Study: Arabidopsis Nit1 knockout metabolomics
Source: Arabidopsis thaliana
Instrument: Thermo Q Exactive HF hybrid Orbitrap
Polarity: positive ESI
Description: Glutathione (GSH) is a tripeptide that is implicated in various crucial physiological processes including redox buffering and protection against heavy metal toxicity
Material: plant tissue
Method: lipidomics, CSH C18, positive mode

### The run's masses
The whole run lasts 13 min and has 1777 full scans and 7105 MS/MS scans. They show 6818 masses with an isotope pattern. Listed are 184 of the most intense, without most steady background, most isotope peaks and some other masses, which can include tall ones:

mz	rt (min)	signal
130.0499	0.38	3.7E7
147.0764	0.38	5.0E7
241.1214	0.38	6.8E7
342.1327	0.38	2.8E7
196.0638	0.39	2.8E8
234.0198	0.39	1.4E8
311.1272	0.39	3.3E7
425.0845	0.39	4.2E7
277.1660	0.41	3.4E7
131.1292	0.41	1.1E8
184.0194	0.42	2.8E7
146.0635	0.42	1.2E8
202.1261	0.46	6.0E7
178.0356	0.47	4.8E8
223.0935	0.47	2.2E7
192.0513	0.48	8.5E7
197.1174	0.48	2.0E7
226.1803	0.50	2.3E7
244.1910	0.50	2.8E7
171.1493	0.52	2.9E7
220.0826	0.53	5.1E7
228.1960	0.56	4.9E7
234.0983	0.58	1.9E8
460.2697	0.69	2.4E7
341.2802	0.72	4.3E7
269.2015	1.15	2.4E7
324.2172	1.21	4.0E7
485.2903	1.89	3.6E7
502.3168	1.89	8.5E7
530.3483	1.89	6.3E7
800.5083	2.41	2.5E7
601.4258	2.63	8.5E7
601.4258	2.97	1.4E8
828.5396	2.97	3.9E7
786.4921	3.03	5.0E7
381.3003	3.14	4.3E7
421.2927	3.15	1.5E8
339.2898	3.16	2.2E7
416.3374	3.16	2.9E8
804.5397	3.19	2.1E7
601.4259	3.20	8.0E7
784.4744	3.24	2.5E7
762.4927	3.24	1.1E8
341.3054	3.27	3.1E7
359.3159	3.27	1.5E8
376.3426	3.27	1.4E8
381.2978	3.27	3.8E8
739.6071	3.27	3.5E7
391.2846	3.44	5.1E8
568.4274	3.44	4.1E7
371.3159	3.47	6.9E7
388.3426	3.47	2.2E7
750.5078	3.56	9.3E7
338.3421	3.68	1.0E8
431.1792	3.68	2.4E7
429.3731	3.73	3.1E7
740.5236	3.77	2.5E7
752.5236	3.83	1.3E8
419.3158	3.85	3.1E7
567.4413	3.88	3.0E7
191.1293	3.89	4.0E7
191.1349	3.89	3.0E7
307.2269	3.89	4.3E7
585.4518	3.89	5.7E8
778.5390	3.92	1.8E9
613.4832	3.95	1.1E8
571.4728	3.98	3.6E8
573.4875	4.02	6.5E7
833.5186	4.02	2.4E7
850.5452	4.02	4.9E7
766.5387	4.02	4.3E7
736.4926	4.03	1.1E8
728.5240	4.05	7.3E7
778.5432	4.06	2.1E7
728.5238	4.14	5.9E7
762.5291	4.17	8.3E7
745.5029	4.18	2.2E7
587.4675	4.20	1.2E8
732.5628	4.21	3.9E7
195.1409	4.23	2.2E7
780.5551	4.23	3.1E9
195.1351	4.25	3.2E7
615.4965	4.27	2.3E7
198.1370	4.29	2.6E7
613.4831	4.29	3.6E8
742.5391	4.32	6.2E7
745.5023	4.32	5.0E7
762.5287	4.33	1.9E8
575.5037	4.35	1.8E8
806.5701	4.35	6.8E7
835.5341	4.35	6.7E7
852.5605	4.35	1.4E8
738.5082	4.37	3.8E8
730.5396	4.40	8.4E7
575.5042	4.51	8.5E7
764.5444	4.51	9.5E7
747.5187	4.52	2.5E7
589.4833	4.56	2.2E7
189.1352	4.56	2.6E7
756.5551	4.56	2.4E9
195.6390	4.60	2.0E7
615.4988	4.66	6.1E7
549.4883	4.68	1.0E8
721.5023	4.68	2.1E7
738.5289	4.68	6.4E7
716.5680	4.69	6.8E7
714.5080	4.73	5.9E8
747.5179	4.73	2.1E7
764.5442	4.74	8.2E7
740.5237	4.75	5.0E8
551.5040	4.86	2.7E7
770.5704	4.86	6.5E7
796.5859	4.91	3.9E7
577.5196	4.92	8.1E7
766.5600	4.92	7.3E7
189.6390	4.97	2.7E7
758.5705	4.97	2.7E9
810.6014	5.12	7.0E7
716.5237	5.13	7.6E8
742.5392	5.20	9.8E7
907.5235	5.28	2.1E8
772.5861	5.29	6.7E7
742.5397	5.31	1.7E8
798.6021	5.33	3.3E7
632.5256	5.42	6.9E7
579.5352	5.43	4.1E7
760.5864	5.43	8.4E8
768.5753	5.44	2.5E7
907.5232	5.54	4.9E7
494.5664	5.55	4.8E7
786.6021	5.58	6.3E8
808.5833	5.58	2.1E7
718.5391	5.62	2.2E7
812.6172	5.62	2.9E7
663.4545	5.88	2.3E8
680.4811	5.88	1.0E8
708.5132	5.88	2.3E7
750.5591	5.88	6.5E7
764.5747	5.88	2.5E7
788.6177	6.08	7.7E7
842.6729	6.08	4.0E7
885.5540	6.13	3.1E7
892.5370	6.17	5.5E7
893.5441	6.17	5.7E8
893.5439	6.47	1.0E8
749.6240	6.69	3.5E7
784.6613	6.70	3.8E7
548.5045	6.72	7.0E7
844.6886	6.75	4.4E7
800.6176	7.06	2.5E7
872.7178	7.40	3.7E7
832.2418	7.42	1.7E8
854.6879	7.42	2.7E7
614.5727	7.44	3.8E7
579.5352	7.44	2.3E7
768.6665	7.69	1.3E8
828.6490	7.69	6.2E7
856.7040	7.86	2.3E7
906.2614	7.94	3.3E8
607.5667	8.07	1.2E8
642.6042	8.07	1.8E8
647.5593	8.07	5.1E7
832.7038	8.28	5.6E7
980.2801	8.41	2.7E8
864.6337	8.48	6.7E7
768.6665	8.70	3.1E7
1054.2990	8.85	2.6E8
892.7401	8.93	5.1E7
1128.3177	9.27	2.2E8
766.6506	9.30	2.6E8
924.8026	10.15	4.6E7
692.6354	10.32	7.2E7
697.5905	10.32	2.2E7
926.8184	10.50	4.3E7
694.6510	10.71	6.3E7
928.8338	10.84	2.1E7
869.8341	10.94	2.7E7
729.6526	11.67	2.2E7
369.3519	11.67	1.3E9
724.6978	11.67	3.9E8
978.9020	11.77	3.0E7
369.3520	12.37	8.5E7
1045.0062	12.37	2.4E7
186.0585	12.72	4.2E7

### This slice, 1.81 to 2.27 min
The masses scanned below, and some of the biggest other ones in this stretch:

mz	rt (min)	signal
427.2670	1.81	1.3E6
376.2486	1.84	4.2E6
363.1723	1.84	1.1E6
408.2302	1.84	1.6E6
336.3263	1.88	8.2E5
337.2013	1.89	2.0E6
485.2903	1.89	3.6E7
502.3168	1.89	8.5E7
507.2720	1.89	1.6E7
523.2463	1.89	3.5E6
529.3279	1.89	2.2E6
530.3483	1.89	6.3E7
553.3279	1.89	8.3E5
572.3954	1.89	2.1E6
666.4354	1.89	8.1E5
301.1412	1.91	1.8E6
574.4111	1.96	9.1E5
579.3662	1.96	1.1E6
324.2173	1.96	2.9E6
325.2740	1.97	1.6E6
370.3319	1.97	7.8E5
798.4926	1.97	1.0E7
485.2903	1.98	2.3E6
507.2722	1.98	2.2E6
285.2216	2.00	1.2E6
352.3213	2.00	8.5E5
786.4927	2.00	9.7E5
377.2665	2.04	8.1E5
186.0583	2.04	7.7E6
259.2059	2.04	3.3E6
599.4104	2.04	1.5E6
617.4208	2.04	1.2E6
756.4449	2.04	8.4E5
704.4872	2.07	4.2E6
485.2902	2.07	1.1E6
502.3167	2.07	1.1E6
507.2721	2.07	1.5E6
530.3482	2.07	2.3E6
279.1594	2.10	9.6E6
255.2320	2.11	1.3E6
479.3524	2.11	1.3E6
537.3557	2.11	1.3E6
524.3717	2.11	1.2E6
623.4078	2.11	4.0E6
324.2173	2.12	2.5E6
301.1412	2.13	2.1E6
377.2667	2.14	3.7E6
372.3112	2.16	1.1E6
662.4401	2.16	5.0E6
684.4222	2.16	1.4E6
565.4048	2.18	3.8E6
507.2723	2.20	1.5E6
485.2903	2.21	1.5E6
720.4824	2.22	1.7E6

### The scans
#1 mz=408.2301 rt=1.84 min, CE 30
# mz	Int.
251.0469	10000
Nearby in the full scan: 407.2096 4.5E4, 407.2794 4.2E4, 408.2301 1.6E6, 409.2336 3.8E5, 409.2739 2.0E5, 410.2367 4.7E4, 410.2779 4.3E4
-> Tentatively Isodecyl diphenyl phosphate, CC(C)CCCCCCCOP(=O)(Oc1ccccc1)Oc1ccccc1 (C22H31O4P, [M+NH4]+). A better scan would help confirm this. Confidence 0.65.
Peak assignments: m/z 251.0469 C12H12O4P+
Ranked candidates for C22H31O4P [M+NH4]+: Isodecyl diphenyl phosphate, CC(C)CCCCCCCOP(=O)(Oc1ccccc1)Oc1ccccc1, p=0.65 | not listed, p=0.35

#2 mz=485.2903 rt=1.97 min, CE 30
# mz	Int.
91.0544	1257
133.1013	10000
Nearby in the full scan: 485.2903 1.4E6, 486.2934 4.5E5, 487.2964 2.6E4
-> Level 3: C29H40O6 | [M+H]+ | C(C)Cc1ccc(C2OC(CCC)C3OC(c4ccc(CCC)cc4)OC(C(O)CO)C3O2)cc1 or isomer. Compound class: Benzenoids > Benzene and substituted derivatives.
Peak assignments: m/z 133.1013 C10H13+ | m/z 91.0544 C7H7+

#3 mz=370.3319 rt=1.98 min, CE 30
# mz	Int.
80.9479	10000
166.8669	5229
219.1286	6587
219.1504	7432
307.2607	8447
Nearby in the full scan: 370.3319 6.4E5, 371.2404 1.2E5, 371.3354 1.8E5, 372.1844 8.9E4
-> Tentative composition C22H44NO3+. This ion alone may not settle the call. Much of the strong signal is not assigned to this ion.

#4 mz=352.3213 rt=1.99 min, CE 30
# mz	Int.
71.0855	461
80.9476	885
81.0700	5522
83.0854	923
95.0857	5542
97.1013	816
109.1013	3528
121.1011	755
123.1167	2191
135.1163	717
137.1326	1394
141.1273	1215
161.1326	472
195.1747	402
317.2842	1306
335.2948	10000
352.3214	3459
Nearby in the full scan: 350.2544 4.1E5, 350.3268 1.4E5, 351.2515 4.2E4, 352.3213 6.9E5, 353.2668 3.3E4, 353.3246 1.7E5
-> Tentatively the lipid FA 22:3 (C22H38O2, [M+NH4]+). Confidence 0.54.
Peak assignments: m/z 352.3214 C22H42NO2+ precursor | m/z 335.2948 C22H39O2+ (loss of NH3) | m/z 317.2842 C22H37O+ (loss of H2O + NH3) | m/z 195.1747 C13H23O+ | m/z 161.1326 C12H17+ | m/z 141.1273 C9H17O+ | m/z 137.1326 C10H17+ | m/z 135.1163 C10H15+ | m/z 123.1167 C9H15+ | m/z 121.1011 C9H13+ | m/z 109.1013 C8H13+ | m/z 97.1013 C7H13+ | m/z 95.0857 C7H11+ | m/z 83.0854 C6H11+ | m/z 81.0700 C6H9+ | m/z 71.0855 C5H11+

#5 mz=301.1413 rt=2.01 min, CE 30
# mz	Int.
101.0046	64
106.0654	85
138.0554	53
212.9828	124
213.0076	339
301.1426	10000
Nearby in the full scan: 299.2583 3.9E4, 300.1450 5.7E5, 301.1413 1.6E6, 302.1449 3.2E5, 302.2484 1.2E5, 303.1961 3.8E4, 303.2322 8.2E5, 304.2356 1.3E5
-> Ion formula C16H22NaO4+; adduct and structure open. A better scan would help confirm this.

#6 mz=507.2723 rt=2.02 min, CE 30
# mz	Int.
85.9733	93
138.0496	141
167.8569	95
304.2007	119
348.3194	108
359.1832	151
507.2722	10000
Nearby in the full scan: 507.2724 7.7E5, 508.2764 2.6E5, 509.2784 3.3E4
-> Appears at about the same time as scan 2, and together they fit one molecule, C29H40O6, as [M+H]+ there and [M+Na]+ here. So this ion is probably C29H40NaO6+.

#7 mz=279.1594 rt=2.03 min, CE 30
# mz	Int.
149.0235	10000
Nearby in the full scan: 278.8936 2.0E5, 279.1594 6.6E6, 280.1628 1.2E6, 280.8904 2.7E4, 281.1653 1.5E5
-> Tentatively Dibutyl phthalate, CCCCOC(=O)c1ccccc1C(=O)OCCCC or a related isomer (C16H22O4, [M+H]+). Confidence 0.57. Likely class: Benzene and substituted derivatives.
Peak assignments: m/z 149.0235 C8H5O3+
Ranked candidates for C16H22O4 [M+H]+: Dibutyl phthalate, CCCCOC(=O)c1ccccc1C(=O)OCCCC, p=0.44 | Diisobutyl phthalate, CC(C)COC(=O)c1ccccc1C(=O)OCC(C)C, p=0.05 | Octyl hydrogen phthalate, CCCCCCCCOC(=O)c1ccccc1C(=O)O, p=0.04 | Butyl isobutyl phthalate, CCCCOC(=O)c1ccccc1C(=O)OCC(C)C, p=0.03 | not listed, p=0.44

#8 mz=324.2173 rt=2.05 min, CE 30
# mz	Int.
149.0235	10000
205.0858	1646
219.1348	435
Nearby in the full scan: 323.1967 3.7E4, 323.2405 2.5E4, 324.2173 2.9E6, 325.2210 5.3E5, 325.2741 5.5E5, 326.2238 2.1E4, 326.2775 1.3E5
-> Likely Dipentyl phthalate, CCCCCOC(=O)c1ccccc1C(=O)OCCCCC or a close isomer (C18H26O4, [M+NH4]+). Confidence 0.83. Likely class: Benzene and substituted derivatives.
Peak assignments: m/z 149.0235 C8H5O3+

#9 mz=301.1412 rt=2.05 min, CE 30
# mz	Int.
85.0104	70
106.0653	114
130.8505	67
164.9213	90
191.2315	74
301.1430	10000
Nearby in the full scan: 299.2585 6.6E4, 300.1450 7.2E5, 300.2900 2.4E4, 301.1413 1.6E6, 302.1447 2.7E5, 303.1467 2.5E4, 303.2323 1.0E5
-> Ion formula C16H22NaO4+; adduct and structure open. A better scan would help confirm this.

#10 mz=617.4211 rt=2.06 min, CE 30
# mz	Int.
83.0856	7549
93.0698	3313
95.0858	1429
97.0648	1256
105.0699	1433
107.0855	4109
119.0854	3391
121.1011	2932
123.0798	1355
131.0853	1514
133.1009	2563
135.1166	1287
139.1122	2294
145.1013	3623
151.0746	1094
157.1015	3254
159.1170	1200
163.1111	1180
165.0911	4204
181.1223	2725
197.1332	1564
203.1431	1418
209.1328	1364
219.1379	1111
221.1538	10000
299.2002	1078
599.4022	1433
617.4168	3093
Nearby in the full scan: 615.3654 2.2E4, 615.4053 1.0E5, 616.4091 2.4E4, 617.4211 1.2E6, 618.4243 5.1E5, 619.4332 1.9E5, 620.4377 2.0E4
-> C40H57O5+; most likely C40H56O5 as [M+H]+. No structure assigned. Confidence 0.86. Likely class: Prenol lipids.
Peak assignments: m/z 617.4168 C40H57O5+ precursor | m/z 299.2002 C20H27O2+ | m/z 221.1538 C14H21O2+ | m/z 219.1379 C14H19O2+ | m/z 209.1328 C16H17+ | m/z 203.1431 C14H19O+ | m/z 197.1332 C15H17+ | m/z 181.1223 C11H17O2+ | m/z 165.0911 C10H13O2+ | m/z 163.1111 C11H15O+ | m/z 159.1170 C12H15+ | m/z 157.1015 C12H13+ | m/z 151.0746 C9H11O2+ | m/z 145.1013 C11H13+ | m/z 139.1122 C9H15O+ | m/z 135.1166 C10H15+ | m/z 133.1009 C10H13+ | m/z 131.0853 C10H11+ | m/z 123.0798 C8H11O+ | m/z 121.1011 C9H13+ | m/z 119.0854 C9H11+ | m/z 107.0855 C8H11+ | m/z 105.0699 C8H9+ | m/z 97.0648 C6H9O+ | m/z 95.0858 C7H11+ | m/z 93.0698 C7H9+ | m/z 83.0856 C6H11+

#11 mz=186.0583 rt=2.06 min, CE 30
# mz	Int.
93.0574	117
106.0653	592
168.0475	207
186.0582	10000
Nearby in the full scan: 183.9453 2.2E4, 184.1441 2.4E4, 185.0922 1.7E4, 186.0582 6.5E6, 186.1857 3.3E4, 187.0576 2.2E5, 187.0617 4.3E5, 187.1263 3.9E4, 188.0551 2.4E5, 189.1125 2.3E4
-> Tentative composition C8H12NO2S+. The call may need more than this one scan. Confidence 0.81.
Peak assignments: m/z 186.0582 C8H12NO2S+ precursor | m/z 168.0475 C8H10NOS+ (loss of H2O) | m/z 106.0653 C7H8N+ (loss of CH4O2S) | m/z 93.0574 C6H7N+•

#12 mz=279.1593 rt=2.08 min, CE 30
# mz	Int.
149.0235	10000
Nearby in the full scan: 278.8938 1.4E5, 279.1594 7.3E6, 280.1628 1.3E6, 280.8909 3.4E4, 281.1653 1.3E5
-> C16H23O4+; most likely C16H22O4 as [M+H]+. No structure assigned. Confidence 0.77. Likely class: Benzene and substituted derivatives.
Peak assignments: m/z 149.0235 C8H5O3+
Ranked candidates for C16H22O4 [M+H]+: Dibutyl phthalate, CCCCOC(=O)c1ccccc1C(=O)OCCCC, p=0.44 | Octyl hydrogen phthalate, CCCCCCCCOC(=O)c1ccccc1C(=O)O, p=0.05 | Diisobutyl phthalate, CC(C)COC(=O)c1ccccc1C(=O)OCC(C)C, p=0.05 | not listed, p=0.46

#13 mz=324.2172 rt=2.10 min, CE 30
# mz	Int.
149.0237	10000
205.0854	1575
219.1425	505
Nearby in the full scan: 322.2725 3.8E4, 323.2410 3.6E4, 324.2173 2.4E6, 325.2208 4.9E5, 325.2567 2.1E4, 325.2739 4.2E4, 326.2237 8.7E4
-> Likely Dipentyl phthalate, CCCCCOC(=O)c1ccccc1C(=O)OCCCCC or a close isomer (C18H26O4, [M+NH4]+). Confidence 0.83. Likely class: Benzene and substituted derivatives.
Peak assignments: m/z 149.0237 C8H5O3+

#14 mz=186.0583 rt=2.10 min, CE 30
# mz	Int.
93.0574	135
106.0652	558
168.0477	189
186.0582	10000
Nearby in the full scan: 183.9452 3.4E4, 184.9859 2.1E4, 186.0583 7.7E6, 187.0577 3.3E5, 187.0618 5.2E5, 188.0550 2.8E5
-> Tentative composition C8H12NO2S+. The call may need more than this one scan. Confidence 0.70.
Peak assignments: m/z 186.0582 C8H12NO2S+ precursor | m/z 168.0477 C8H10NOS+ (loss of H2O) | m/z 106.0652 C7H8N+ (loss of CH4O2S) | m/z 93.0574 C6H7N+•

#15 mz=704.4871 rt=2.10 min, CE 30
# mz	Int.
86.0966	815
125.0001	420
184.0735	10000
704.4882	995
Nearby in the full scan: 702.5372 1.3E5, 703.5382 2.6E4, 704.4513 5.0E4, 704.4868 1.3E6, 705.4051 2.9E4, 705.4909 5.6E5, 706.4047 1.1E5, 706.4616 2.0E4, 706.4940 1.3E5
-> Tentative formulas, best first: C37H71NO9P+, score 0.85; C42H67NNaO6+, score 0.11. Top candidate: [M+H]+ of C37H70NO9P. Assuming C37H71NO9P+: assigned product ions: 184.0735 C5H15NO4P+, 125.0001 C2H6O4P+, 86.0966 C5H12N+.

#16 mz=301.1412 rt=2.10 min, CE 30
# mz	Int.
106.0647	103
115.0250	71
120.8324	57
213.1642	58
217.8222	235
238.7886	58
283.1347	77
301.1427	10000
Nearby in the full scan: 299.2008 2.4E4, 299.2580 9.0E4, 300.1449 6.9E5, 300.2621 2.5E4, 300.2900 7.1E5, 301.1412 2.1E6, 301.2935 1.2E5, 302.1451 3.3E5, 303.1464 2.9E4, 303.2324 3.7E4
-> Ion formula C16H22NaO4+; adduct and structure open. A better scan would help confirm this.

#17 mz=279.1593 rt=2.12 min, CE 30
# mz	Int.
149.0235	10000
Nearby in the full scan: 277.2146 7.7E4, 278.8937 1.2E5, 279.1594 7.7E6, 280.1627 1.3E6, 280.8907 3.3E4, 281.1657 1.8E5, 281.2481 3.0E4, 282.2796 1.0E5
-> Tentatively Dibutyl phthalate, CCCCOC(=O)c1ccccc1C(=O)OCCCC or a related isomer (C16H22O4, [M+H]+). Confidence 0.57. Likely class: Benzene and substituted derivatives.
Peak assignments: m/z 149.0235 C8H5O3+
Ranked candidates for C16H22O4 [M+H]+: Dibutyl phthalate, CCCCOC(=O)c1ccccc1C(=O)OCCCC, p=0.44 | Diisobutyl phthalate, CC(C)COC(=O)c1ccccc1C(=O)OCC(C)C, p=0.05 | Octyl hydrogen phthalate, CCCCCCCCOC(=O)c1ccccc1C(=O)O, p=0.05 | Butyl isobutyl phthalate, CCCCOC(=O)c1ccccc1C(=O)OCC(C)C, p=0.04 | not listed, p=0.42

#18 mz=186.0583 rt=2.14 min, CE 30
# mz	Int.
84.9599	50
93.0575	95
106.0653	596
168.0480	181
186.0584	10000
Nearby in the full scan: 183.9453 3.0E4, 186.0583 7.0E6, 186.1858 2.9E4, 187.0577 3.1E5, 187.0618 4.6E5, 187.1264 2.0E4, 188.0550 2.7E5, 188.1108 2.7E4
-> Tentative composition C8H12NO2S+. The call may need more than this one scan. Confidence 0.81.
Peak assignments: m/z 186.0584 C8H12NO2S+ precursor | m/z 168.0480 C8H10NOS+ (loss of H2O) | m/z 106.0653 C7H8N+ (loss of CH4O2S) | m/z 93.0575 C6H7N+•

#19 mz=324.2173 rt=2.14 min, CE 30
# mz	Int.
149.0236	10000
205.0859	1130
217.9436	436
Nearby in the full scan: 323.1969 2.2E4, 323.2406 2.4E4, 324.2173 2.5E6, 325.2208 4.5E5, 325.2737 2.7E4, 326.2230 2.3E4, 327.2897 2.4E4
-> C18H30NO4+; most likely C18H26O4 as [M+NH4]+. No structure assigned. Confidence 0.98. Likely class: Benzene and substituted derivatives.
Peak assignments: m/z 149.0236 C8H5O3+
Ranked candidates for C18H26O4 [M+NH4]+: 1-O-butyl 2-O-hexyl benzene-1,2-dicarboxylate, CCCCCCOC(=O)c1ccccc1C(=O)OCCCC, p=0.12 | not listed, p=0.88

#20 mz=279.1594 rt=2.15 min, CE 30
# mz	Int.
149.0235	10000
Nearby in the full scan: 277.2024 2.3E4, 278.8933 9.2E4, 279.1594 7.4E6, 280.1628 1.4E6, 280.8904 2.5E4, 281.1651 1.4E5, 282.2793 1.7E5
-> Tentatively Dibutyl phthalate, CCCCOC(=O)c1ccccc1C(=O)OCCCC or a related isomer (C16H22O4, [M+H]+). Confidence 0.57. Likely class: Benzene and substituted derivatives.
Peak assignments: m/z 149.0235 C8H5O3+
Ranked candidates for C16H22O4 [M+H]+: Dibutyl phthalate, CCCCOC(=O)c1ccccc1C(=O)OCCCC, p=0.44 | Diisobutyl phthalate, CC(C)COC(=O)c1ccccc1C(=O)OCC(C)C, p=0.05 | Octyl hydrogen phthalate, CCCCCCCCOC(=O)c1ccccc1C(=O)O, p=0.04 | Butyl isobutyl phthalate, CCCCOC(=O)c1ccccc1C(=O)OCC(C)C, p=0.04 | not listed, p=0.43

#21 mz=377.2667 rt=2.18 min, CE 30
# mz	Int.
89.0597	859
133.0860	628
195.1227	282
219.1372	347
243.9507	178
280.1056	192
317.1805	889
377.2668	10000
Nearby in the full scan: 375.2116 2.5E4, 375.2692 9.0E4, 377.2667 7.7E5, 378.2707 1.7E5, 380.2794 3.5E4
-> Ion formula C21H38NaO4+; adduct and structure open. This ion alone may not settle the call.

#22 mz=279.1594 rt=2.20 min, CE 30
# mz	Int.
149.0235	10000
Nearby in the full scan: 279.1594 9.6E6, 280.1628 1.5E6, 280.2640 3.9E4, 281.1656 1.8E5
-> Tentatively Dibutyl phthalate, CCCCOC(=O)c1ccccc1C(=O)OCCCC or a related isomer (C16H22O4, [M+H]+). Confidence 0.57. Likely class: Benzene and substituted derivatives.
Peak assignments: m/z 149.0235 C8H5O3+
Ranked candidates for C16H22O4 [M+H]+: Dibutyl phthalate, CCCCOC(=O)c1ccccc1C(=O)OCCCC, p=0.44 | Diisobutyl phthalate, CC(C)COC(=O)c1ccccc1C(=O)OCC(C)C, p=0.06 | Octyl hydrogen phthalate, CCCCCCCCOC(=O)c1ccccc1C(=O)O, p=0.05 | not listed, p=0.45

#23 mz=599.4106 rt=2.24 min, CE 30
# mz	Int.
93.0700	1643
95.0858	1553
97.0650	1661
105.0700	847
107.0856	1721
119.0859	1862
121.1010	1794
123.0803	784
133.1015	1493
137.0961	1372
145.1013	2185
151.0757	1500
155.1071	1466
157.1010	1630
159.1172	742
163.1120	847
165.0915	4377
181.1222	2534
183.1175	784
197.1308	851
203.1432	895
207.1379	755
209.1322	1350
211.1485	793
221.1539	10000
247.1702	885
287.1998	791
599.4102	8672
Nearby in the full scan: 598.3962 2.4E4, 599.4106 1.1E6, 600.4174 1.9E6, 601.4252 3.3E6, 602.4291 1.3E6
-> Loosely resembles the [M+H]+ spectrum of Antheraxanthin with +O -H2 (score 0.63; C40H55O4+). Low-mass fragments fit 165.0915 C10H13O2+, 163.1120 C11H15O+, 159.1172 C12H15+, 157.1010 C12H13+, 155.1071 C9H15O2+, 151.0757 C9H11O2+, 145.1013 C11H13+, 137.0961 C9H13O+, 133.1015 C10H13+, 123.0803 C8H11O+, 121.1010 C9H13+, 119.0859 C9H11+, 107.0856 C8H11+, 105.0700 C8H9+, 97.0650 C6H9O+, 95.0858 C7H11+, 93.0700 C7H9+.

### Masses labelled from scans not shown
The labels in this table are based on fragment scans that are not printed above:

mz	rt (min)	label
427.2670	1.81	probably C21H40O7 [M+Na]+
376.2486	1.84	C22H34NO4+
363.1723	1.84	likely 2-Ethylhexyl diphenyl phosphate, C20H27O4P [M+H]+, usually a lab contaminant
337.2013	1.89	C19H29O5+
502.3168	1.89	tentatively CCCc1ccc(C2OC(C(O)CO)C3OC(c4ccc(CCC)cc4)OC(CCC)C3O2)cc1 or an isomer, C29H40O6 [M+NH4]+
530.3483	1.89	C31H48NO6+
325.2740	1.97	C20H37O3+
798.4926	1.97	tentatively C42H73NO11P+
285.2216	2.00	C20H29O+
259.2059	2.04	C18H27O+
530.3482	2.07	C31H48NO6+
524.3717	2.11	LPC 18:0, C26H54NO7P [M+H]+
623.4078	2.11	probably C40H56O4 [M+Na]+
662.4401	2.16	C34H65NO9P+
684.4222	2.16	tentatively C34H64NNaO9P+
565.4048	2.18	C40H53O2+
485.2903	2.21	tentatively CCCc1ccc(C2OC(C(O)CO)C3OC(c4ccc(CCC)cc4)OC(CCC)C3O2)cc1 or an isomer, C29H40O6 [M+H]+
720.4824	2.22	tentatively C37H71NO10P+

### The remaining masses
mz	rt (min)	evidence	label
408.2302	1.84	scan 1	tentatively Isodecyl diphenyl phosphate, C22H31O4P [M+NH4]+, usually a lab contaminant
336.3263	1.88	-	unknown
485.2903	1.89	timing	probably [M+H]+ of the molecule that gives 502.3168 (C29H40O6)
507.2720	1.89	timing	probably [M+Na]+ of the molecule that gives 502.3168 (C29H40O6)
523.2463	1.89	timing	probably [M+K]+ of the molecule that gives 502.3168 (C29H40O6)
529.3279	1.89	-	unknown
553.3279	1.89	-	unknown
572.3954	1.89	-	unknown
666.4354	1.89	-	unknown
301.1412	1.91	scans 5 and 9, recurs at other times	probably C16H22NaO4+ (perhaps background, or a peak's tail)
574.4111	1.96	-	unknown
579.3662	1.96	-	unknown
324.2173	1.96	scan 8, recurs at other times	likely Dipentyl phthalate or an isomer, C18H26O4 [M+NH4]+, usually a lab contaminant (perhaps background, or a peak's tail)
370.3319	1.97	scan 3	tentatively C22H44NO3+ (the spectrum may be mixed)
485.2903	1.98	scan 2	tentatively CCCc1ccc(C2OC(C(O)CO)C3OC(c4ccc(CCC)cc4)OC(CCC)C3O2)cc1 or an isomer, C29H40O6 [M+H]+
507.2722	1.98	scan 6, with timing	probably [M+Na]+ of the molecule that gives 485.2903 (C29H40O6)
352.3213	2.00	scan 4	tentatively FA 22:3, C22H38O2 [M+NH4]+
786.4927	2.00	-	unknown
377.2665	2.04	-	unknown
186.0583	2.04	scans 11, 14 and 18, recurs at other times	tentatively C8H12NO2S+ (perhaps background, or a peak's tail)
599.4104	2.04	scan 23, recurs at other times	unknown (perhaps background, or a peak's tail)
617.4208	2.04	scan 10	probably C40H56O5 [M+H]+
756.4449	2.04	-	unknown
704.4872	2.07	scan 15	unknown
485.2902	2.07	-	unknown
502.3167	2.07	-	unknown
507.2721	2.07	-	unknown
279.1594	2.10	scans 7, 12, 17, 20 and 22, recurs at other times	tentatively Dibutyl phthalate or an isomer, C16H22O4 [M+H]+, usually a lab contaminant (perhaps background, or a peak's tail)
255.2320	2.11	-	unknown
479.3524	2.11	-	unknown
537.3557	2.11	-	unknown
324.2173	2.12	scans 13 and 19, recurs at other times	likely Dipentyl phthalate or an isomer, C18H26O4 [M+NH4]+, usually a lab contaminant (perhaps background, or a peak's tail)
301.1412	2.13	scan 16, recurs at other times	probably C16H22NaO4+ (perhaps background, or a peak's tail)
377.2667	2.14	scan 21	probably C21H38NaO4+
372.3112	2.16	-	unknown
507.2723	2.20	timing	probably [M+Na]+ of the molecule that gives 485.2903 (C29H40O6)

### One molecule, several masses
- At 1.89 min, 4 masses probably come from one molecule, tentatively CCCc1ccc(C2OC(C(O)CO)C3OC(c4ccc(CCC)cc4)OC(CCC)C3O2)cc1 or an isomer (C29H40O6): 502.3168 [M+NH4]+, 485.2903 [M+H]+, 507.2720 [M+Na]+ and 523.2463 [M+K]+.
- At 1.98 min, 2 masses probably come from one molecule, tentatively CCCc1ccc(C2OC(C(O)CO)C3OC(c4ccc(CCC)cc4)OC(CCC)C3O2)cc1 or an isomer (C29H40O6): 485.2903 [M+H]+ and 507.2722 [M+Na]+.
- At 2.21 min, 2 masses probably come from one molecule, tentatively CCCc1ccc(C2OC(C(O)CO)C3OC(c4ccc(CCC)cc4)OC(CCC)C3O2)cc1 or an isomer (C29H40O6): 485.2903 [M+H]+ and 507.2723 [M+Na]+.